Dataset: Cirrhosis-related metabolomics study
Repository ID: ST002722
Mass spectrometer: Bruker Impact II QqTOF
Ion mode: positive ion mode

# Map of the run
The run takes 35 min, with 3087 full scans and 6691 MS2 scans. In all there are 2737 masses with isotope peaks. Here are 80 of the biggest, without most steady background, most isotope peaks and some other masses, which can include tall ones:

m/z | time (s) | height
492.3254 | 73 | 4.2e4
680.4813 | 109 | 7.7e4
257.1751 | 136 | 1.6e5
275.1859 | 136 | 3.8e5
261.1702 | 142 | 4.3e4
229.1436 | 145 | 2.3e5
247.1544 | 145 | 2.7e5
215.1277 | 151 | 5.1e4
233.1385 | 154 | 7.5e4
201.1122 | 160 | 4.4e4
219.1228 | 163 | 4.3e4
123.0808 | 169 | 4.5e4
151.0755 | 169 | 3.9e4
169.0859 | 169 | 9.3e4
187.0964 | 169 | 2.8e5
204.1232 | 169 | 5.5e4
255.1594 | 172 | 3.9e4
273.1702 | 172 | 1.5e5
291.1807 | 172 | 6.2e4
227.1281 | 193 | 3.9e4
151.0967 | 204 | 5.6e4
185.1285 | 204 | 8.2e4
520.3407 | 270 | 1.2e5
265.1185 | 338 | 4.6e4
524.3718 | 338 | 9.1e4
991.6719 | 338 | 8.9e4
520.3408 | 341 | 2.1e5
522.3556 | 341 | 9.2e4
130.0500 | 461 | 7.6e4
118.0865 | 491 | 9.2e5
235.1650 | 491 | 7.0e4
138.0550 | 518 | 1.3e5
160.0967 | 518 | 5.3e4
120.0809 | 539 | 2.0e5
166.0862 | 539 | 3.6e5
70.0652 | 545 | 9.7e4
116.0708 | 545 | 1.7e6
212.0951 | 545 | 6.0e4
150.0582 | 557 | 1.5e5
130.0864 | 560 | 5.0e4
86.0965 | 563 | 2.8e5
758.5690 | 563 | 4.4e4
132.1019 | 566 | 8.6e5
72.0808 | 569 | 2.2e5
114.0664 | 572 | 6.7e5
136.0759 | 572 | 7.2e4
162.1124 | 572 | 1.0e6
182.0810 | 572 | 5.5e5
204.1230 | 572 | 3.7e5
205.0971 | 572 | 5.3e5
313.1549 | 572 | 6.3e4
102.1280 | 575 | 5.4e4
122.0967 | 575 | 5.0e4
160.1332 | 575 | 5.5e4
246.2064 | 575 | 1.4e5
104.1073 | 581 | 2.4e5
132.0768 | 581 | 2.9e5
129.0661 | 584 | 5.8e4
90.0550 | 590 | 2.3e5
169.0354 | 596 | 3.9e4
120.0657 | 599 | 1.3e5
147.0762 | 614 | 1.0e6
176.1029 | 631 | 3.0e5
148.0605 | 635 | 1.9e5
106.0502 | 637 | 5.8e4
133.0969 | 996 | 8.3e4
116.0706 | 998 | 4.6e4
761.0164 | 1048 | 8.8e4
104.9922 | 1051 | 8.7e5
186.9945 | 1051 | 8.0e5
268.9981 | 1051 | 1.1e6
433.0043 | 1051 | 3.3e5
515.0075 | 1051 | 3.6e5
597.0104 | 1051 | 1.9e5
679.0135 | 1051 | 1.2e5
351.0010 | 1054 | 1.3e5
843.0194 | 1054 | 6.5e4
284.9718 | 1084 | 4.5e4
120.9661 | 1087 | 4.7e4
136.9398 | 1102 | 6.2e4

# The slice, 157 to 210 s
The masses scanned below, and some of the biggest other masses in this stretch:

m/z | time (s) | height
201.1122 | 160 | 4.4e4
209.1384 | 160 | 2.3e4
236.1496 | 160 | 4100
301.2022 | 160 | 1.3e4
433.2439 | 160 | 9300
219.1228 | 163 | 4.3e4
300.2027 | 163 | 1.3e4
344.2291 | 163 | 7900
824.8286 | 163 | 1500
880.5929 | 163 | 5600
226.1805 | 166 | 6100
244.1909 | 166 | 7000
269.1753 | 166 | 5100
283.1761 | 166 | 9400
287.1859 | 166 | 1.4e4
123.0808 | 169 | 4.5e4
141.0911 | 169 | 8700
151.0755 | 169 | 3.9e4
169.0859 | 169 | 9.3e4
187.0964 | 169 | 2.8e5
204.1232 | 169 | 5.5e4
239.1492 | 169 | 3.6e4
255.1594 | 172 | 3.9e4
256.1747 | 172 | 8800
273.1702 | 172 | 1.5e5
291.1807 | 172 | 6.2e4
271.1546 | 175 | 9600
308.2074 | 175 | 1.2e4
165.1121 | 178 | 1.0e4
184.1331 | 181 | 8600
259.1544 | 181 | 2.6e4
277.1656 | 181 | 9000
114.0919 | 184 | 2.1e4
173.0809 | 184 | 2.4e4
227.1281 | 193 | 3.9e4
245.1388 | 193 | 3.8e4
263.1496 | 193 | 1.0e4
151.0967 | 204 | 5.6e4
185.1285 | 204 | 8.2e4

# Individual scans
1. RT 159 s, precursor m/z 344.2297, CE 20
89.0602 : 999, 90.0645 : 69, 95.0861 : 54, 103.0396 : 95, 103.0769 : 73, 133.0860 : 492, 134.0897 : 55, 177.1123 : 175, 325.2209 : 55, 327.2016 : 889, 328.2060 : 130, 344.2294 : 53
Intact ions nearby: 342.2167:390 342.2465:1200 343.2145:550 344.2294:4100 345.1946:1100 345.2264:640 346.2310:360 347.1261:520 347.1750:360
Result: Best structure, with high confidence: heptaethylene glycol, OCCOCCOCCOCCOCCOCCOCCO (C14H30O8, [M+NH4]+).
Candidates for C14H30O8 [M+NH4]+, with the chance of each:
- 0.94 heptaethylene glycol, OCCOCCOCCOCCOCCOCCOCCO
- 0.06 not listed

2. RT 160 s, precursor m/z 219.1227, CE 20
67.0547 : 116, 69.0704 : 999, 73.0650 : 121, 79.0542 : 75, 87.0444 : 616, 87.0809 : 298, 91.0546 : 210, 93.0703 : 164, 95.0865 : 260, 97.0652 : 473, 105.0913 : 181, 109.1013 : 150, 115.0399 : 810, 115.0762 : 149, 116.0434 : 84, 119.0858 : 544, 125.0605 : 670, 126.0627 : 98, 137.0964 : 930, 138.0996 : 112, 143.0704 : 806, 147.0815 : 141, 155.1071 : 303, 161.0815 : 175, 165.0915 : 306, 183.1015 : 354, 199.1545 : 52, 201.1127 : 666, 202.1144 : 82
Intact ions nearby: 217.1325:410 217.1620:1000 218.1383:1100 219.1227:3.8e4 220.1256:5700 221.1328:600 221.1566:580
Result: Assigned product ions: 137.0964 C9H13O+, 69.0704 C5H9+. Likely formula C10H18O5 ([M+H]+, ion C10H19O5+). Class: Hydroxy acids and derivatives.

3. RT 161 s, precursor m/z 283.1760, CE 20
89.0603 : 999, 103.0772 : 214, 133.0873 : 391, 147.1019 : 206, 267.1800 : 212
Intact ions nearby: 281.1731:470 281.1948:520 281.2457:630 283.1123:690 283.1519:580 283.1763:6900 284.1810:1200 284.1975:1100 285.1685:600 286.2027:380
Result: Peaks explained: 147.1019 C7H15O3+, 133.0873 C6H13O3+, 89.0603 C4H9O2+. [M+H]+ of C12H26O7, probably Hexaethylene glycol, OCCOCCOCCOCCOCCOCCO. Class: Organooxygen compounds.
Candidates for C12H26O7 [M+H]+, with the chance of each:
- 0.74 Hexaethylene glycol, OCCOCCOCCOCCOCCOCCO
- 0.12 COCCOCCOCCOCCOCCOCO
- 0.14 not listed

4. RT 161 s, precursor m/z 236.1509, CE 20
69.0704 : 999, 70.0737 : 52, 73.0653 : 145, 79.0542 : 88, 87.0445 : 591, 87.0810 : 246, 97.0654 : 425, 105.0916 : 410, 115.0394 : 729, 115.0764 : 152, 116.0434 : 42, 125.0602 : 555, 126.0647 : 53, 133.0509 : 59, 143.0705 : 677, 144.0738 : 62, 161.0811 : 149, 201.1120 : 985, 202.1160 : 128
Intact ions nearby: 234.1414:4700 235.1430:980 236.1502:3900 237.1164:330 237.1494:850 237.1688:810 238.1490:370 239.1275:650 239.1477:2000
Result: Appears at about the same time as scan 2, and the two masses fit one molecule, C10H18O5, as [M+H]+ there and [M+NH4]+ here. Tentatively neopentyl glycol glutarate, CC(C)(CO)COC(=O)CCCC(=O)O (C10H18O5, [M+NH4]+).
Candidates for C10H18O5 [M+NH4]+, with the chance of each:
- 0.51 neopentyl glycol glutarate, CC(C)(CO)COC(=O)CCCC(=O)O
- 0.05 5-(5-hydroxypentoxy)-5-oxopentanoic acid, O=C(O)CCCC(=O)OCCCCCO
- 0.44 not listed

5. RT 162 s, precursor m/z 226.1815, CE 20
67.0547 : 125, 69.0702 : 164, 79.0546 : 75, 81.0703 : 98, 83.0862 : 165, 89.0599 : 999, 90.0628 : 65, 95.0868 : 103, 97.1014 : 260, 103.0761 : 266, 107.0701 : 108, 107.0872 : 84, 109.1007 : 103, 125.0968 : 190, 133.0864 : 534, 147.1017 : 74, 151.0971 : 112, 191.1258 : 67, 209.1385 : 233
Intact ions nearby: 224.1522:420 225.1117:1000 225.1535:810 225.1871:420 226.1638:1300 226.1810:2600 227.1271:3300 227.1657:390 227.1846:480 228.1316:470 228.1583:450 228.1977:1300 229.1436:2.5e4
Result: Ion formula probably C13H24NO2+.

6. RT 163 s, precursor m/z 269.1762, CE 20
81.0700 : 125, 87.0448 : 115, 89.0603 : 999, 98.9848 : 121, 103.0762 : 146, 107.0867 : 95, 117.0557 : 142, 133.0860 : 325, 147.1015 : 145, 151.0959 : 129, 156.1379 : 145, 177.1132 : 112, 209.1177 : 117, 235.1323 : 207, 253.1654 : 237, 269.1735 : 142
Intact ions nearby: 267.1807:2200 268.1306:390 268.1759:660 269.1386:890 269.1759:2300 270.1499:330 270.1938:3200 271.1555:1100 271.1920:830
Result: Likely formula C15H26O5 ([M+H-H2O]+, ion C15H25O4+). Another ion of the same compound would help confirm this.

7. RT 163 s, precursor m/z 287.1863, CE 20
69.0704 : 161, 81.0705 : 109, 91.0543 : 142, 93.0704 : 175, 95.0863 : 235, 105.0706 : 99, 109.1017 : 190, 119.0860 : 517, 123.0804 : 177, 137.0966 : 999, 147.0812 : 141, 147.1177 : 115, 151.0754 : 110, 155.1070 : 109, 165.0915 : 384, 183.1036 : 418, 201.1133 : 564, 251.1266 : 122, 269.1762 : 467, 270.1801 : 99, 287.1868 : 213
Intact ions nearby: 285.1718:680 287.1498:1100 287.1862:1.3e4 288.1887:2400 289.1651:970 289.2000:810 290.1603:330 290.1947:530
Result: Comes out with scan 6, and together they fit one molecule, C15H26O5, as [M+H-H2O]+ there and [M+H]+ here. That would make the ion C15H27O5+.

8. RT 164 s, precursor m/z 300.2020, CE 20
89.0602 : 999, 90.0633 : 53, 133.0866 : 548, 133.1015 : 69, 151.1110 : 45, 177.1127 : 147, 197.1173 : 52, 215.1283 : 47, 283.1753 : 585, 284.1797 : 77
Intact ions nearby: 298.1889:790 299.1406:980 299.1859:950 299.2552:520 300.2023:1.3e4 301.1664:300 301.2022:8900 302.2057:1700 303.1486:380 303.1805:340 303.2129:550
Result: Elutes with scan 3, and the two masses fit one molecule, C12H26O7, as [M+H]+ there and [M+NH4]+ here. Fragments: 283.1753 C12H27O7+, 133.1015 C10H13+, 133.0866 C6H13O3+, 89.0602 C4H9O2+. Best structure, with high confidence: Hexaethylene glycol, OCCOCCOCCOCCOCCOCCO (C12H26O7, [M+NH4]+). Class: Organooxygen compounds.
Candidates for C12H26O7 [M+NH4]+, with the chance of each:
- 0.92 Hexaethylene glycol, OCCOCCOCCOCCOCCOCCO
- 0.08 not listed

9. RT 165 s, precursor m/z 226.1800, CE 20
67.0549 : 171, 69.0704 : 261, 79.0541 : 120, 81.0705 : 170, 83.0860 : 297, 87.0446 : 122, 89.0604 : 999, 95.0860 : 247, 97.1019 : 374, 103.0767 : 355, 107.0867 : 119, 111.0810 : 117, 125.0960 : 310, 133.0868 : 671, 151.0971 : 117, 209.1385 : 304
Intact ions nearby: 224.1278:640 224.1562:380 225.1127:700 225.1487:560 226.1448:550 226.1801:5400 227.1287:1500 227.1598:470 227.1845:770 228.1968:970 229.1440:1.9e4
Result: Ion formula probably C13H24NO2+.

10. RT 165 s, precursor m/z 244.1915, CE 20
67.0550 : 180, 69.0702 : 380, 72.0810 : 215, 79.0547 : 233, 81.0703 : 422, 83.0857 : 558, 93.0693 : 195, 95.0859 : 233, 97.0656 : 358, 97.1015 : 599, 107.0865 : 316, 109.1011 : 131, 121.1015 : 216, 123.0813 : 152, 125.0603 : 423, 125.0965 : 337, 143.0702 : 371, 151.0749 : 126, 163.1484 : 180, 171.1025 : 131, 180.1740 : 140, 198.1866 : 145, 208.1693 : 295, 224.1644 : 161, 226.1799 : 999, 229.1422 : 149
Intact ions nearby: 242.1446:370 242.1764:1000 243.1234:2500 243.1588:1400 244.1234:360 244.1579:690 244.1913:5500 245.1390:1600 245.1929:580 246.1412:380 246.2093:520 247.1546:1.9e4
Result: Composition C13H26NO3+; not identified further.

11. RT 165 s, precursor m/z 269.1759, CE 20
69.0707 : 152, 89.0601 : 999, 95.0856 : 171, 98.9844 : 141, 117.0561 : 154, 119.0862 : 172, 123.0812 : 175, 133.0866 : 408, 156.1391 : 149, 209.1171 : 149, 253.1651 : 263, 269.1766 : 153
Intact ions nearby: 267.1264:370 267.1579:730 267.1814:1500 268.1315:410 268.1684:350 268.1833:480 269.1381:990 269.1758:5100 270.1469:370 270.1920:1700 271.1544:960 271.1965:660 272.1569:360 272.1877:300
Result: Likely formula C15H26O5 ([M+H-H2O]+, ion C15H25O4+). Another ion of the same compound would help confirm this.

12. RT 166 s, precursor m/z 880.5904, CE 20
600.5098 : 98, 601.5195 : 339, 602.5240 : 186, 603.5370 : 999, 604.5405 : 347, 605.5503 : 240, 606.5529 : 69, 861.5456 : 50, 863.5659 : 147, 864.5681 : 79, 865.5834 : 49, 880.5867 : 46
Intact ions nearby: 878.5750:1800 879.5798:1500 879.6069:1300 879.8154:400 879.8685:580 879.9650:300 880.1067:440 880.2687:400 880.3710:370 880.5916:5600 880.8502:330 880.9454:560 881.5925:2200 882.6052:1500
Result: Precursor ion composition C45H87NO13P+; no structure assigned.

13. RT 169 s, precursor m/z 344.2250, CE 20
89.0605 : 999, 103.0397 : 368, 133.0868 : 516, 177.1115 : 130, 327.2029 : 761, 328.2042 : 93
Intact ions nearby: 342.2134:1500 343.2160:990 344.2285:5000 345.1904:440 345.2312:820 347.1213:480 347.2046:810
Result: Assigned ions: 327.2029 C14H31O8+, 133.0868 C6H13O3+, 103.0397 C4H7O3+, 89.0605 C4H9O2+. Best structure, with high confidence: heptaethylene glycol, OCCOCCOCCOCCOCCOCCOCCO (C14H30O8, [M+NH4]+). Class: Organooxygen compounds.
Candidates for C14H30O8 [M+NH4]+, with the chance of each:
- 0.94 heptaethylene glycol, OCCOCCOCCOCCOCCOCCOCCO
- 0.06 not listed

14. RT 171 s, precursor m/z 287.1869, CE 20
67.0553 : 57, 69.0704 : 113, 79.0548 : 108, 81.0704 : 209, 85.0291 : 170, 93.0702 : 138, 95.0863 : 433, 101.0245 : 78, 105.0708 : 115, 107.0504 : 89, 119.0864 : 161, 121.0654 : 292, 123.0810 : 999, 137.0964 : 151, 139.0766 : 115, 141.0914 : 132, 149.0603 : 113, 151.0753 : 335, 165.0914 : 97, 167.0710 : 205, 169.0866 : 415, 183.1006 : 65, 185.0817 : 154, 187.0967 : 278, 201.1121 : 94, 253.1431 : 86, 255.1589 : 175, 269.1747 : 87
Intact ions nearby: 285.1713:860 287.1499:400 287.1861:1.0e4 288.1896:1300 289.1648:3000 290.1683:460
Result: Appears at about the same time as scan 6, and together they fit one molecule, C15H26O5, as [M+H-H2O]+ there and [M+H]+ here. That would make the ion C15H27O5+.

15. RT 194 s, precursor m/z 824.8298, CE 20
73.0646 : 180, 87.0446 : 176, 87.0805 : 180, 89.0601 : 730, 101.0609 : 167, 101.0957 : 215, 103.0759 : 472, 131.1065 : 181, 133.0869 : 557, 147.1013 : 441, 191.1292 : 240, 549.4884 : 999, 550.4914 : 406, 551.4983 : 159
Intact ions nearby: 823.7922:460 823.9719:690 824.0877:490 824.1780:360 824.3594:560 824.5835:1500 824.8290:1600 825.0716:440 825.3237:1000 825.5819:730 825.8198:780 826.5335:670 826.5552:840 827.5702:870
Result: Small ions: 133.0869 C6H13O3+, 101.0609 C5H9O2+, 89.0601 C4H9O2+, 87.0446 C4H7O2+. Often a marker: 133.0869 (polyethylene glycol unit), 89.0601 (polyethylene glycol unit); isomers are possible. No formula scored well. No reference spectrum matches. The spectrum may be mixed.

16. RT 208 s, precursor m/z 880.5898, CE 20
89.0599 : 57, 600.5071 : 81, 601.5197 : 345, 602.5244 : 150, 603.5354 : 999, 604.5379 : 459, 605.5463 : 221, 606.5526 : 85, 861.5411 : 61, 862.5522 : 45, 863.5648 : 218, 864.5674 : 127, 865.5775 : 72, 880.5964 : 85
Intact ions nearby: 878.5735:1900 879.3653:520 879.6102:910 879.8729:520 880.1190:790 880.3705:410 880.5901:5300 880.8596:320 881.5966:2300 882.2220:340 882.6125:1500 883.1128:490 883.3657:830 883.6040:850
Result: Lipid: PI 36:2 (C45H83O13P, [M+NH4]+). Sum composition; the individual chains are not resolved.

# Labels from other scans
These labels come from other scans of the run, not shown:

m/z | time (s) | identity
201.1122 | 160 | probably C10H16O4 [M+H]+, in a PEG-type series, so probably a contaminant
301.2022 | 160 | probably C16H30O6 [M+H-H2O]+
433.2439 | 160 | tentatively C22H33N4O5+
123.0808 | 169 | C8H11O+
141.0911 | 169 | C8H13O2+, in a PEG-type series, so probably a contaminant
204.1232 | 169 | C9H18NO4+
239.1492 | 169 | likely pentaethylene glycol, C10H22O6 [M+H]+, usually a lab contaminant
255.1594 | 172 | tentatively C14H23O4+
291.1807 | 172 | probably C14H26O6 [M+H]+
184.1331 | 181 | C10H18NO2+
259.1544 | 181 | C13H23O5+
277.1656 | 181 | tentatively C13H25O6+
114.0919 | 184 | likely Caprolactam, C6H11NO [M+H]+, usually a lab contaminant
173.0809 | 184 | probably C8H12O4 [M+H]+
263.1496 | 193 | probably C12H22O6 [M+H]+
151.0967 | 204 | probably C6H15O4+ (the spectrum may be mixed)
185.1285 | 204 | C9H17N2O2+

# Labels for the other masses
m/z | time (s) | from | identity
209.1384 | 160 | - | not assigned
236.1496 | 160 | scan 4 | tentatively neopentyl glycol glutarate, C10H18O5 [M+NH4]+
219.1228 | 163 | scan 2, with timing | probably [M+H]+ of the molecule that gives 236.1496 (tentatively neopentyl glycol glutarate)
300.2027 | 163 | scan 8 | Hexaethylene glycol, C12H26O7 [M+NH4]+, usually a lab contaminant
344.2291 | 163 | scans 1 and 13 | heptaethylene glycol, C14H30O8 [M+NH4]+, usually a lab contaminant
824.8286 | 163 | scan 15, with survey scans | probably an isotope peak of 824.3309
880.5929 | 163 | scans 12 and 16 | PI 36:2, C45H83O13P [M+NH4]+
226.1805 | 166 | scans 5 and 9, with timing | C13H24NO2+, probably an in-source fragment of the molecule that gives 244.1909 (C13H26NO3+)
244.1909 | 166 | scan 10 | C13H26NO3+
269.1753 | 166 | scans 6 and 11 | probably C15H26O5 [M+H-H2O]+
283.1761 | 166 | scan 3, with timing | probably [M+H]+ of the molecule that gives 300.2027 (Hexaethylene glycol), usually a lab contaminant
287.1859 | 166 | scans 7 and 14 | probably C15H26O5 [M+H]+
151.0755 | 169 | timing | probably [M+H-2H2O]+ of the molecule that gives 204.1232 (C9H14O4)
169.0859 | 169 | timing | probably [M+H-H2O]+ of the molecule that gives 204.1232 (C9H14O4)
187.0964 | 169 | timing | probably [M+H]+ of the molecule that gives 204.1232 (C9H14O4)
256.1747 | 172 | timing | probably [M+NH4]+ of the molecule that gives 239.1492 (likely pentaethylene glycol), usually a lab contaminant
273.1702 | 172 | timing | probably [M+H-H2O]+ of the molecule that gives 291.1807 (C14H26O6)
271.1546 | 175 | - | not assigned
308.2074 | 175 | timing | probably [M+NH4]+ of the molecule that gives 291.1807 (C14H26O6)
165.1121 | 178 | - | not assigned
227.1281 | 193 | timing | probably [M+H-2H2O]+ of the molecule that gives 263.1496 (C12H22O6)
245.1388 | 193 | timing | probably [M+H-H2O]+ of the molecule that gives 263.1496 (C12H22O6)

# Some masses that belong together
- At 160 s, 2 masses probably come from one molecule, tentatively neopentyl glycol glutarate (C10H18O5): 236.1496 [M+NH4]+ and 219.1228 [M+H]+.
- At 163 s, 2 masses probably come from one molecule, Hexaethylene glycol (C12H26O7), usually a lab contaminant: 300.2027 [M+NH4]+ and 283.1761 [M+H]+.
- At 169 s, 2 masses probably come from one molecule, likely pentaethylene glycol (C10H22O6), usually a lab contaminant: 239.1492 [M+H]+ and 256.1747 [M+NH4]+.
- At 169 s, 4 masses probably come from one molecule, C9H14O4: 204.1232 [M+NH4]+, 187.0964 [M+H]+, 169.0859 [M+H-H2O]+ and 151.0755 [M+H-2H2O]+.
- At 172 s, 3 masses probably come from one molecule, C14H26O6: 291.1807 [M+H]+, 308.2074 [M+NH4]+ and 273.1702 [M+H-H2O]+.
- At 193 s, 3 masses probably come from one molecule, C12H22O6: 263.1496 [M+H]+, 245.1388 [M+H-H2O]+ and 227.1281 [M+H-2H2O]+.